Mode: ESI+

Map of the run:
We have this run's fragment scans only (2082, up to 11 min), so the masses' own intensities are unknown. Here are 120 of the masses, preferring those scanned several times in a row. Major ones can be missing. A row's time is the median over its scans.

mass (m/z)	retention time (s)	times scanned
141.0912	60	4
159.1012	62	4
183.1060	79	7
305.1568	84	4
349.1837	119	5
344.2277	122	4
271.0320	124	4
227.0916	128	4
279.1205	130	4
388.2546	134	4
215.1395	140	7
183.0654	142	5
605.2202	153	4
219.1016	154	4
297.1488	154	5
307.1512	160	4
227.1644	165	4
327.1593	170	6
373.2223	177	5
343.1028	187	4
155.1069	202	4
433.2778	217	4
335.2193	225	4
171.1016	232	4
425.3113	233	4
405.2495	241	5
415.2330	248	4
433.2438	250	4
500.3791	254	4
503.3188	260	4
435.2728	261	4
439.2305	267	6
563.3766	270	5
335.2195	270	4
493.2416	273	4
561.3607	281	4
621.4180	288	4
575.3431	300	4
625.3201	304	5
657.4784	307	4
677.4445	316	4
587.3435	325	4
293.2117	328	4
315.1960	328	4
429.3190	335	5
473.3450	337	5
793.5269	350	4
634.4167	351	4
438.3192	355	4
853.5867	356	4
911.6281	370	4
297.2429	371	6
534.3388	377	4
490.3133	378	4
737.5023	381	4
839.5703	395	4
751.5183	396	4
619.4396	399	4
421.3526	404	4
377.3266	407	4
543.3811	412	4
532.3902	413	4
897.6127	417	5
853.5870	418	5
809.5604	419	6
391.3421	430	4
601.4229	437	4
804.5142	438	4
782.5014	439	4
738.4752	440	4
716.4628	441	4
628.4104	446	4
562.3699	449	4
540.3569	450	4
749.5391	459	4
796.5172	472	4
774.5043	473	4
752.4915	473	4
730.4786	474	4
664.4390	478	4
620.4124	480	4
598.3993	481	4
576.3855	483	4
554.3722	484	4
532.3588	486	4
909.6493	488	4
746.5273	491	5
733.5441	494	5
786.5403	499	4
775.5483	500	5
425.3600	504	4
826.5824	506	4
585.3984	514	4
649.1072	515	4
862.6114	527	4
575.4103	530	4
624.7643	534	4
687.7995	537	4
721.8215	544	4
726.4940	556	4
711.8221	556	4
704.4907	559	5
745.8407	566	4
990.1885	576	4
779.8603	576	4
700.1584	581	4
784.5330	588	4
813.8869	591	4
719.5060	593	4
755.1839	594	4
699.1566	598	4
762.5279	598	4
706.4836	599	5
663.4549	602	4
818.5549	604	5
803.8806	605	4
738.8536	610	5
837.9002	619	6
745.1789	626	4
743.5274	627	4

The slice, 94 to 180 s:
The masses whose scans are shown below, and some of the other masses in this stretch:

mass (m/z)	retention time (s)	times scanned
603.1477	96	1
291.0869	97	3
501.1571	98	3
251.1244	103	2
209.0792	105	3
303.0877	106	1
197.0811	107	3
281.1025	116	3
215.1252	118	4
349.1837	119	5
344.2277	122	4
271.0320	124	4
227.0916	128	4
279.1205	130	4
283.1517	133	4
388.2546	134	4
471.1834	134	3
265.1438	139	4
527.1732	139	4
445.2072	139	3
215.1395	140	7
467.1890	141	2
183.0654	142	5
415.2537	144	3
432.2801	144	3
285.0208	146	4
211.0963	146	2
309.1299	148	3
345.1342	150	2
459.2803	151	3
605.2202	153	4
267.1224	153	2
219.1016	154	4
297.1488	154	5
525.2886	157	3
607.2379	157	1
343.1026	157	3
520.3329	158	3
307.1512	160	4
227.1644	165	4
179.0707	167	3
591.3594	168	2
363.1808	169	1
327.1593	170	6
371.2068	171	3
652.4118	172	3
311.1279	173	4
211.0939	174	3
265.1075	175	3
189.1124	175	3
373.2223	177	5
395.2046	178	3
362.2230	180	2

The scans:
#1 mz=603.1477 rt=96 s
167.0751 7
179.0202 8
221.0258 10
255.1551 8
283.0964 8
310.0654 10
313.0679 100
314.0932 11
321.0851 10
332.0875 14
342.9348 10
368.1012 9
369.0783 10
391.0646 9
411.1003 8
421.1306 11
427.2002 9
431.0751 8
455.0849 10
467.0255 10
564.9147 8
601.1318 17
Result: Best ion formula, uncertain: C30H28NaO12+. (p = 0.55).
Peaks:
- 283.0964: C17H15O4+
- 310.0654: C12H15NaO8+•
- 313.0679: C15H14NaO6+
- 314.0932: C21H14O3+•
- 332.0875: C15H17NaO7+•
- 369.0783: C14H18NaO10+

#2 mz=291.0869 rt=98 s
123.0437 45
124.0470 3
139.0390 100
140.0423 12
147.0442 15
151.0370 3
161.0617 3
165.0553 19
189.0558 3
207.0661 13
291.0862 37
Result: Putatively epicatechin (C15H14O6, [M+H]+): Oc1cc(O)c2c(c1)OC(c1ccc(O)c(O)c1)C(O)C2 Alternative with the same formula: 3`,4,4`,5,7-Pentahydroxyflavan (Oc1cc(O)c2c(c1)OC(c1ccc(O)c(O)c1)CC2O).
Peaks:
- 123.0437: C7H7O2+ (loss of C8H8O4)
- 139.0390: C7H7O3+ (loss of C8H8O3)
- 147.0442: C9H7O2+ (loss of C6H8O4)
- 165.0553: C9H9O3+ (loss of C6H6O3)
- 207.0661: C11H11O4+ (loss of C4H4O2)
- 291.0862: precursor

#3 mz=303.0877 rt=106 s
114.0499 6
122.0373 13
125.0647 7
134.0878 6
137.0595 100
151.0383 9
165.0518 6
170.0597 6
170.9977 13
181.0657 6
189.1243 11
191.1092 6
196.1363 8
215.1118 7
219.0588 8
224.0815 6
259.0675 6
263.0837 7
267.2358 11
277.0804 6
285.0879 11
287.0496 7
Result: Best ion formula, uncertain: C16H15O6+. This scan alone may not settle the call. (p = 0.86).
Peaks:
- 137.0595: C8H9O2+ (loss of C8H6O4)
- 151.0383: C8H7O3+ (loss of C8H8O3)
- 181.0657: C13H9O+ (loss of C3H6O5)

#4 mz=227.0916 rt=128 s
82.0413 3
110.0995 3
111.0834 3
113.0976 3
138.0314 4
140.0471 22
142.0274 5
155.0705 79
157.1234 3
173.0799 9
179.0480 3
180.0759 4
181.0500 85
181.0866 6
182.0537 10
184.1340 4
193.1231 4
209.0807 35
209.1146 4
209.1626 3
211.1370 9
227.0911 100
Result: Ion C11H15O5+, likely [M+H]+ of C11H14O5; structure open. (p = 0.95).
Peaks:
- 140.0471: C7H8O3+•
- 155.0705: C8H11O3+ (loss of C3H4O2)
- 181.0500: C9H9O4+ (loss of C2H6O)
- 181.0866: C10H13O3+ (loss of CH2O2)
- 209.0807: C11H13O4+ (loss of H2O)
- 227.0911: precursor
Candidates for C11H14O5 [M+H]+, with the chance of each:
- COc1cc(C(=O)CCO)cc(OC)c1O 33%
- 3-hydroxy-1-(2-hydroxy-4,5-dimethoxyphenyl)propan-1-one, COc1cc(O)c(C(=O)CCO)cc1OC 15%
- 3-hydroxy-1-(3-hydroxy-4,5-dimethoxyphenyl)propan-1-one, COc1cc(C(=O)CCO)cc(O)c1OC 6%
- 3-hydroxy-1-(2-hydroxy-4,6-dimethoxyphenyl)propan-1-one, COc1cc(O)c(C(=O)CCO)c(OC)c1 3%
- something else 43%

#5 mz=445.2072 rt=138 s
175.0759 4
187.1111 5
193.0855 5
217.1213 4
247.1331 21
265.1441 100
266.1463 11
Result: Level 2: C21H32O10 | [M+H]+ | CC(C=CC1(O)C2(C)COC1(C)CC(OC1OC(CO)C(O)C(O)C1O)C2)=CC(=O)O No standard was run, so an isomer is possible.
Peaks:
- 187.1111: C13H15O+
- 193.0855: C11H13O3+
- 247.1331: C15H19O3+ (loss of C6H14O7)
- 265.1441: C15H21O4+ (loss of C6H12O6)

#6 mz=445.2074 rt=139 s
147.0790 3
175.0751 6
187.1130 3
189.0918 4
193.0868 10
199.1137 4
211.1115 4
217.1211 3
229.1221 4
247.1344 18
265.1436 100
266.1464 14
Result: C21H32O10, [M+H]+, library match (level 2). SMILES OC1C(O)C(CO)OC(OC2CC3(C)COC(C)(C2)C3(O)C=CC(C)=CC(=O)O)C1O A positional isomer or stereoisomer could give the same spectrum.
Peaks:
- 175.0751: C11H11O2+
- 189.0918: C12H13O2+
- 193.0868: C11H13O3+
- 211.1115: C15H15O+
- 229.1221: C15H17O2+
- 265.1436: C15H21O4+ (loss of C6H12O6)

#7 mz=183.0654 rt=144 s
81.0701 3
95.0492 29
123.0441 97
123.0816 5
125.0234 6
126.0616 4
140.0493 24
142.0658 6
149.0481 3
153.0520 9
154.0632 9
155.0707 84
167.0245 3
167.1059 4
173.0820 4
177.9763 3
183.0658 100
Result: Ion C9H11O4+, likely [M+H]+ of C9H10O4; structure open. (p = 0.94).
Peaks:
- 95.0492: C6H7O+ (loss of C3H4O3)
- 123.0441: C7H7O2+ (loss of C2H4O2)
- 125.0234: C6H5O3+ (loss of C3H6O)
- 155.0707: C8H11O3+ (loss of CO)
- 183.0658: precursor
Candidates for C9H10O4 [M+H]+, with the chance of each:
- Syringaldehyde, COc1cc(C=O)cc(OC)c1O 28%
- 5-hydroxy-2,4-dimethoxybenzaldehyde, COc1cc(OC)c(C=O)cc1O 3%
- 4-hydroxy-2,5-dimethoxybenzaldehyde, COc1cc(C=O)c(OC)cc1O 3%
- something else 66%

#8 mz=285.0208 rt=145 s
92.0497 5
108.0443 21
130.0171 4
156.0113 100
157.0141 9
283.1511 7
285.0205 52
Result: Sulfachloropyridazine, Nc1ccc(S(=O)(=O)Nc2ccc(Cl)nn2)cc1; C10H9ClN4O2S, [M+H]+. No standard was run. (p = 0.91). Likely class: Benzene and substituted derivatives.
Peaks:
- 92.0497: C6H6N+ (*c1ccc(N)cc1)
- 108.0443: C6H6NO+ (loss of C4H4ClN3OS)
- 130.0171: C4H5ClN3+ (*Nc1ccc(Cl)nn1)
- 156.0113: C6H6NO2S+ (*S(=O)(=O)c1ccc(N)cc1)
- 285.0205: precursor
Candidates for C10H9ClN4O2S [M+H]+, with the chance of each:
- Sulfachloropyridazine, Nc1ccc(S(=O)(=O)Nc2ccc(Cl)nn2)cc1 91%
- Sulfaclozine, Nc1ccc(S(=O)(=O)Nc2cncc(Cl)n2)cc1 4%
- something else 5%

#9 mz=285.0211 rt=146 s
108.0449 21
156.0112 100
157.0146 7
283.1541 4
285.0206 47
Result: Sulfachloropyridazine, Nc1ccc(S(=O)(=O)Nc2ccc(Cl)nn2)cc1; C10H9ClN4O2S, [M+H]+. No standard was run. (p = 0.91). Likely class: Benzene and substituted derivatives.
Peaks:
- 108.0449: C6H6NO+ (loss of C4H4ClN3OS)
- 156.0112: C6H6NO2S+ (*S(=O)(=O)c1ccc(N)cc1)
- 285.0206: precursor
Candidates for C10H9ClN4O2S [M+H]+, with the chance of each:
- Sulfachloropyridazine, Nc1ccc(S(=O)(=O)Nc2ccc(Cl)nn2)cc1 91%
- Sulfaclozine, Nc1ccc(S(=O)(=O)Nc2cncc(Cl)n2)cc1 4%
- something else 5%

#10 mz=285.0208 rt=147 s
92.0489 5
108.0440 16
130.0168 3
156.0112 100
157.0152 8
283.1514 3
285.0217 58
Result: Sulfachloropyridazine, Nc1ccc(S(=O)(=O)Nc2ccc(Cl)nn2)cc1; C10H9ClN4O2S, [M+H]+. No standard was run. (p = 0.91). Likely class: Benzene and substituted derivatives.
Peaks:
- 92.0489: C6H6N+ (*c1ccc(N)cc1)
- 108.0440: C6H6NO+ (loss of C4H4ClN3OS)
- 156.0112: C6H6NO2S+ (*S(=O)(=O)c1ccc(N)cc1)
- 285.0217: precursor
Candidates for C10H9ClN4O2S [M+H]+, with the chance of each:
- Sulfachloropyridazine, Nc1ccc(S(=O)(=O)Nc2ccc(Cl)nn2)cc1 91%
- Sulfaclozine, Nc1ccc(S(=O)(=O)Nc2cncc(Cl)n2)cc1 4%
- something else 5%

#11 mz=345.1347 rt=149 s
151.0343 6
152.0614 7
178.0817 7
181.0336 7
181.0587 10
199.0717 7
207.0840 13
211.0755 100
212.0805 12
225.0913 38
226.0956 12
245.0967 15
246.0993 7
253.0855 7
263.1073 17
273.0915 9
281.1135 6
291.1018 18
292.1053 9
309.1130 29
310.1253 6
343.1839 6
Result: Ion C19H21O6+, likely [M+H]+ of C19H20O6; structure open. (p = 0.91).
Peaks:
- 211.0755: C14H11O2+ (loss of C5H10O4)
- 225.0913: C15H13O2+ (loss of C4H8O4)
- 245.0967: C18H13O+
- 253.0855: C16H13O3+ (loss of C3H8O3)
- 263.1073: C18H15O2+
- 273.0915: C19H13O2+
- 291.1018: C19H15O3+ (loss of 3 H2O)
- 309.1130: C19H17O4+ (loss of 2 H2O)
Candidates for C19H20O6 [M+H]+, with the chance of each:
- carpinontriol B, O=C1CCc2ccc(O)c(c2)-c2cc(ccc2O)CC(O)C(O)C1O 13%
- Carpinontriol A, O=C1CC(O)C(O)Cc2ccc(O)c(c2)-c2cc(ccc2O)CC1O 11%
- O=C1CC(O)Cc2ccc(O)c(c2)-c2cc(ccc2O)CC(O)C1O 4%
- something else 72%

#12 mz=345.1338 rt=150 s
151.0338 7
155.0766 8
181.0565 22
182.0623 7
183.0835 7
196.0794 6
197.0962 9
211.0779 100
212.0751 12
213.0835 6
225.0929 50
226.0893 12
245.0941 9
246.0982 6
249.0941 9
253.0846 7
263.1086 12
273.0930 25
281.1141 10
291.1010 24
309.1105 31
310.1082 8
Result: Best ion formula, uncertain: C19H21O6+. This scan alone may not settle the call. Some main peaks are unassigned, so the spectrum may be mixed.

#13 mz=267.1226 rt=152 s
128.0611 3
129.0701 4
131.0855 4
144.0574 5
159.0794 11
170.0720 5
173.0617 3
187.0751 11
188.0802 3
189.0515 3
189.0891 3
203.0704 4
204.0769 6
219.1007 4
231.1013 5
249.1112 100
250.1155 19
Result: Ion formula C14H19O5+; adduct and structure open. Possibly formed in the source. (p = 1.00).
Peaks:
- 131.0855: C10H11+ (loss of C4H8O5)
- 187.0751: C12H11O2+
- 219.1007: C13H15O3+ (loss of CH4O2)
- 231.1013: C14H15O3+ (loss of 2 H2O)
- 249.1112: C14H17O4+ (loss of H2O)

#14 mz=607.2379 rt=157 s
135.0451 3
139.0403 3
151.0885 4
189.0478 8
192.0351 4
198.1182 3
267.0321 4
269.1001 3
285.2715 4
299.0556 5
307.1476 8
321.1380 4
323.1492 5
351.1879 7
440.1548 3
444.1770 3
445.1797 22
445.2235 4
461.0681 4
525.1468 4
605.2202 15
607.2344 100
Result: Best ion formula, uncertain: C28H40NaO13+. This scan alone may not settle the call.

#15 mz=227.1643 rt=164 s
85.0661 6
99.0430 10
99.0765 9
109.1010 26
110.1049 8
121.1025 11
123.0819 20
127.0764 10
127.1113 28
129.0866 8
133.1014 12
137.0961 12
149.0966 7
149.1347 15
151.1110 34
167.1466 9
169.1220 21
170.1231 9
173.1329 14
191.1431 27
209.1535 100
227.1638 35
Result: Ion C13H23O3+, likely [M+H]+ of C13H22O3; structure open. (p = 0.93).
Peaks:
- 109.1010: C8H13+ (loss of C5H10O3)
- 127.1113: C8H15O+ (loss of C5H8O2)
- 133.1014: C10H13+
- 137.0961: C9H13O+ (loss of C4H10O2)
- 149.0966: C10H13O+
- 151.1110: C10H15O+ (loss of C3H8O2)
- 169.1220: C10H17O2+ (loss of C3H6O)
- 173.1329: C13H17+ (loss of 3 H2O)
- 191.1431: C13H19O+ (loss of 2 H2O)
- 209.1535: C13H21O2+ (loss of H2O)
- 227.1638: precursor

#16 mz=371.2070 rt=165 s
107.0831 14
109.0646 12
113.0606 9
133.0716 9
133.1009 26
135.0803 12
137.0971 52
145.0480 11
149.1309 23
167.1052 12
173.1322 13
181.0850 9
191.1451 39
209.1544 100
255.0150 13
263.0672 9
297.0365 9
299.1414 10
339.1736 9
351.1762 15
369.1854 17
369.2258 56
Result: Ion formula C19H31O7+; adduct and structure open. (p = 0.94).
Peaks:
- 109.0646: C7H9O+
- 113.0606: C6H9O2+
- 133.1009: C10H13+
- 135.0803: C9H11O+
- 137.0971: C9H13O+
- 173.1322: C13H17+ (loss of C6H14O7)
- 181.0850: C10H13O3+ (loss of C9H18O4)
- 209.1544: C13H21O2+ (loss of C6H10O5)

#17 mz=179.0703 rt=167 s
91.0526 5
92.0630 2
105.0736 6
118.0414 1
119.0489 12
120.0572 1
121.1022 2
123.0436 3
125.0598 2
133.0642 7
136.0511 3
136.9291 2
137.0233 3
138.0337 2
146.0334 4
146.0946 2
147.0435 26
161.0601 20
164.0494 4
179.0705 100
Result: C10H10O3, seen as [M+H]+. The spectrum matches Coniferyl aldehyde, COc1cc(C=CC=O)ccc1O (MSI level 2).
Peaks:
- 119.0489: C8H7O+ (loss of C2H4O2)
- 123.0436: C7H7O2+ (*c1ccc(O)c(OC)c1)
- 133.0642: C9H9O+ (loss of CH2O2)
- 136.0511: C8H8O2+•
- 147.0435: C9H7O2+ coumaroyl acylium
- 161.0601: C10H9O2+ (loss of H2O)
- 179.0705: precursor

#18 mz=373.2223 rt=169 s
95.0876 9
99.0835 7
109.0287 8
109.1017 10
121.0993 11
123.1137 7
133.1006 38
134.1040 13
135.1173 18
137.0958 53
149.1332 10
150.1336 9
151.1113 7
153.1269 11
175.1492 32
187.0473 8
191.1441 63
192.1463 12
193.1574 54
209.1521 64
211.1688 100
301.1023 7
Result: Ion C19H33O7+, likely [M+H]+ of C19H32O7; structure open. (p = 0.95).
Peaks:
- 109.0287: C6H5O2+
- 109.1017: C8H13+
- 133.1006: C10H13+
- 135.1173: C10H15+
- 137.0958: C9H13O+
- 149.1332: C11H17+
- 151.1113: C10H15O+
- 153.1269: C10H17O+
- 175.1492: C13H19+ (loss of C6H14O7)
- 191.1441: C13H19O+ (loss of C6H14O6)
- 211.1688: C13H23O2+ (loss of C6H10O5)

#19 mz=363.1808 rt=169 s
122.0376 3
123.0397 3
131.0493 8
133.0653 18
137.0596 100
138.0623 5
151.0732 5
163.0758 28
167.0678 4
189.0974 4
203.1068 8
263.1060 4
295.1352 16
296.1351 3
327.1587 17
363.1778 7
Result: Likely Secoisolariciresinol, COc1cc(CC(CO)C(CO)Cc2ccc(O)c(OC)c2)ccc1O (C20H26O6, [M+H]+). (p = 0.88).
Peaks:
- 131.0493: C9H7O+
- 133.0653: C9H9O+
- 137.0596: C8H9O2+ (*Cc1ccc(O)c(OC)c1)
- 163.0758: C10H11O2+
- 203.1068: C13H15O2+ (loss of C7H12O4)
- 327.1587: C20H23O4+ (loss of 2 H2O)
- 363.1778: precursor
Candidates for C20H26O6 [M+H]+, with the chance of each:
- Secoisolariciresinol, COc1cc(CC(CO)C(CO)Cc2ccc(O)c(OC)c2)ccc1O 88%
- something else 12%

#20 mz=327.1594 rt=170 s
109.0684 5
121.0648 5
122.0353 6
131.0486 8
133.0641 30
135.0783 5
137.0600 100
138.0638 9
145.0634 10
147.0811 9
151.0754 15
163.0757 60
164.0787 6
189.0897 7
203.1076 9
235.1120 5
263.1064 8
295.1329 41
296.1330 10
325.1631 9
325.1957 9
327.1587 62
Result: Comes out with scan 19, and the two masses fit one molecule, C20H26O6, as [M+H]+ there and [M+H-2H2O]+ here. That would make the ion C20H23O4+.
Peaks:
- 121.0648: C8H9O+
- 131.0486: C9H7O+ (loss of C11H16O3)
- 133.0641: C9H9O+ (loss of C11H14O3)
- 137.0600: C8H9O2+ (loss of C12H14O2)
- 147.0811: C10H11O+ (loss of C10H12O3)
- 151.0754: C9H11O2+ (loss of C11H12O2)
- 163.0757: C10H11O2+ (loss of C10H12O2)
- 203.1076: C13H15O2+ (loss of C7H8O2)
- 235.1120: C17H15O+ (loss of C3H8O3)
- 263.1064: C18H15O2+
- 295.1329: C19H19O3+ (loss of CH4O)
- 327.1587: precursor

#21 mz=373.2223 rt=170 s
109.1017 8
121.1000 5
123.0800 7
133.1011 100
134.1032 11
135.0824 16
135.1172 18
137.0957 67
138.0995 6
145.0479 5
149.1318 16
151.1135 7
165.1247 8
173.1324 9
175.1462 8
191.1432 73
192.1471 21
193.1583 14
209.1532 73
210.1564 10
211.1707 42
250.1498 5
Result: Ion C19H33O7+, likely [M+H]+ of C19H32O7; structure open. (p = 0.98).
Peaks:
- 109.1017: C8H13+
- 123.0800: C8H11O+
- 133.1011: C10H13+
- 135.1172: C10H15+
- 137.0957: C9H13O+
- 149.1318: C11H17+
- 173.1324: C13H17+
- 191.1432: C13H19O+ (loss of C6H14O6)
- 193.1583: C13H21O+ (loss of C6H12O6)
- 209.1532: C13H21O2+ (loss of C6H12O5)

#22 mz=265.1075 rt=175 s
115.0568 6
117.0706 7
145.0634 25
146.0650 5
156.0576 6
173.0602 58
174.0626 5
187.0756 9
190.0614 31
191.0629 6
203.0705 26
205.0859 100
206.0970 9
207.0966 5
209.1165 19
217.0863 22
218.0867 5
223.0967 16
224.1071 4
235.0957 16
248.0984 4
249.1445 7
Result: Ion formula C14H17O5+; adduct and structure open. (p = 0.99).
Peaks:
- 117.0706: C9H9+ (loss of C5H8O5)
- 173.0602: C11H9O2+ (loss of C3H8O3)
- 187.0756: C12H11O2+ (loss of C2H6O3)
- 203.0705: C12H11O3+ (loss of C2H6O2)
- 205.0859: C12H13O3+ (loss of C2H4O2)
- 209.1165: C12H17O3+ (loss of C2O2)
- 217.0863: C13H13O3+ (loss of CH4O2)
- 223.0967: C12H15O4+ (loss of C2H2O)
- 235.0957: C13H15O4+ (loss of CH2O)

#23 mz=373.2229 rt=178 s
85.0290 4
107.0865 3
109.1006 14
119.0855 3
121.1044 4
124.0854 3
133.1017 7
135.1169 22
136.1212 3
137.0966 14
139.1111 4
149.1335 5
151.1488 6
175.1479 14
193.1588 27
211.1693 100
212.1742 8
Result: [M+H]+ of C19H32O7; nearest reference O(C(C)CCC1=C(C)CC(=O)CC1(C)C)C1OC(CO)C(O)C(O)C1O, or a close isomer. Ambiguous: 3,5,5-Trimethyl-4-[3-(beta-D-glucopyranosyloxy)butyl]-2-cyclohexene-1-one (CC1=CC(=O)CC(C)(C)C1CCC(C)OC1OC(CO)C(O)C(O)C1O) fits too.
Peaks:
- 85.0290: C4H5O2+
- 107.0865: C8H11+
- 109.1006: C8H13+
- 119.0855: C9H11+
- 133.1017: C10H13+
- 135.1169: C10H15+
- 137.0966: C9H13O+
- 139.1111: C9H15O+
- 151.1488: C11H19+
- 175.1479: C13H19+ (loss of C6H14O7)
- 193.1588: C13H21O+ (loss of C6H12O6)
- 211.1693: C13H23O2+ (loss of C6H10O5)

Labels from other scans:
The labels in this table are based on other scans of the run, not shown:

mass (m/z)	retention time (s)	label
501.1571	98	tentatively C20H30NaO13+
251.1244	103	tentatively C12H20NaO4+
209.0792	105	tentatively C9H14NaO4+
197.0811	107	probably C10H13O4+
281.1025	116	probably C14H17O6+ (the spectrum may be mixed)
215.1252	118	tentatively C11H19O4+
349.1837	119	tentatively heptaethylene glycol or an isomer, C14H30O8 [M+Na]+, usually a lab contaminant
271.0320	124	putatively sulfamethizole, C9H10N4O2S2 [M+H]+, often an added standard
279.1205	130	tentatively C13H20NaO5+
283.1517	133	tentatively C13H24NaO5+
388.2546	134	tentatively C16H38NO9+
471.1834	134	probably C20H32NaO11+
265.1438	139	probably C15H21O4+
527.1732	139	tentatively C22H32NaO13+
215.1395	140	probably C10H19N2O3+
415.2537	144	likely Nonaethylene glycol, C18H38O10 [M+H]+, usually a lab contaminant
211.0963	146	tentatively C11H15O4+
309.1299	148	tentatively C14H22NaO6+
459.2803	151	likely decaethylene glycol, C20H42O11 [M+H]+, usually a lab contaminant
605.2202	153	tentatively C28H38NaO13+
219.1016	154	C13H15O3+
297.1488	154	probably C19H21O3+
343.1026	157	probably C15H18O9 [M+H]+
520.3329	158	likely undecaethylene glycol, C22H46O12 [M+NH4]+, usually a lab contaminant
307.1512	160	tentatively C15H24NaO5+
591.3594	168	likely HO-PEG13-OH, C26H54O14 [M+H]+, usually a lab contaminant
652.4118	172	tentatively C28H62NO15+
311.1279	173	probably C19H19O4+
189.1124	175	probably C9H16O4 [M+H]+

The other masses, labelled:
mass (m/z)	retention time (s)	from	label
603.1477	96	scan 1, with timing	probably [2M+Na]+ of the molecule that gives 291.0869 (putatively epicatechin or an isomer)
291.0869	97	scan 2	putatively epicatechin or an isomer, C15H14O6 [M+H]+
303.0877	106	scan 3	tentatively C16H15O6+
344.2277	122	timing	probably [M+NH4]+ of the molecule that gives 349.1837 (tentatively heptaethylene glycol or an isomer), usually a lab contaminant
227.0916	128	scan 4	probably C11H14O5 [M+H]+
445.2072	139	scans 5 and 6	putatively CC(C=CC1(O)C2(C)COC1(C)CC(OC1OC(CO)C(O)C(O)C1O)C2)=CC(=O)O or an isomer, C21H32O10 [M+H]+
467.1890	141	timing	probably [M+Na]+ of the molecule that gives 445.2072 (C21H32O10)
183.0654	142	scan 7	probably C9H10O4 [M+H]+
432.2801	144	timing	probably [M+NH4]+ of the molecule that gives 415.2537 (likely Nonaethylene glycol), usually a lab contaminant
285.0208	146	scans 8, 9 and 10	Sulfachloropyridazine, C10H9ClN4O2S [M+H]+, often an added standard
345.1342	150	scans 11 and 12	probably C19H20O6 [M+H]+
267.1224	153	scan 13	C14H19O5+
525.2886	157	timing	probably [M+Na]+ of the molecule that gives 520.3329 (likely undecaethylene glycol), usually a lab contaminant
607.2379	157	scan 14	tentatively C28H40NaO13+
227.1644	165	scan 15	probably C13H22O3 [M+H]+
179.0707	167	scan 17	putatively Coniferyl aldehyde, C10H10O3 [M+H]+
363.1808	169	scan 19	likely Secoisolariciresinol, C20H26O6 [M+H]+
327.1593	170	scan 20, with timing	probably [M+H-2H2O]+ of the molecule that gives 363.1808 (likely Secoisolariciresinol)
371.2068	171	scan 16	C19H31O7+
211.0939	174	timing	probably [M+Na]+ of the molecule that gives 189.1124 (C9H16O4)
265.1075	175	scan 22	C14H17O5+
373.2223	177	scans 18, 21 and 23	tentatively CC1=C(CCC(C)OC2OC(CO)C(O)C(O)C2O)C(C)(C)CC(=O)C1 or an isomer, C19H32O7 [M+H]+
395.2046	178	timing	probably [M+Na]+ of the molecule that gives 373.2223 (C19H32O7)
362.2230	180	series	probably a PEG-type polymer or detergent, one of a series with steps of C2H4O

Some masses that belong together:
- At 97 s, 2 masses probably come from one molecule, putatively epicatechin or an isomer (C15H14O6): 291.0869 [M+H]+ and 603.1477 [2M+Na]+.
- At 119 s, 2 masses probably come from one molecule, tentatively heptaethylene glycol or an isomer (C14H30O8), usually a lab contaminant: 349.1837 [M+Na]+ and 344.2277 [M+NH4]+.
- At 139 s, 2 masses probably come from one molecule, putatively CC(C=CC1(O)C2(C)COC1(C)CC(OC1OC(CO)C(O)C(O)C1O)C2)=CC(=O)O or an isomer (C21H32O10): 445.2072 [M+H]+ and 467.1890 [M+Na]+.
- At 144 s, 2 masses probably come from one molecule, likely Nonaethylene glycol (C18H38O10), usually a lab contaminant: 415.2537 [M+H]+ and 432.2801 [M+NH4]+.
- At 158 s, 2 masses probably come from one molecule, likely undecaethylene glycol (C22H46O12), usually a lab contaminant: 520.3329 [M+NH4]+ and 525.2886 [M+Na]+.
- At 169 s, 2 masses probably come from one molecule, likely Secoisolariciresinol (C20H26O6): 363.1808 [M+H]+ and 327.1593 [M+H-2H2O]+.
- At 175 s, 2 masses probably come from one molecule, C9H16O4: 189.1124 [M+H]+ and 211.0939 [M+Na]+.
- At 177 s, 2 masses probably come from one molecule, tentatively CC1=C(CCC(C)OC2OC(CO)C(O)C(O)C2O)C(C)(C)CC(=O)C1 or an isomer (C19H32O7): 373.2223 [M+H]+ and 395.2046 [M+Na]+.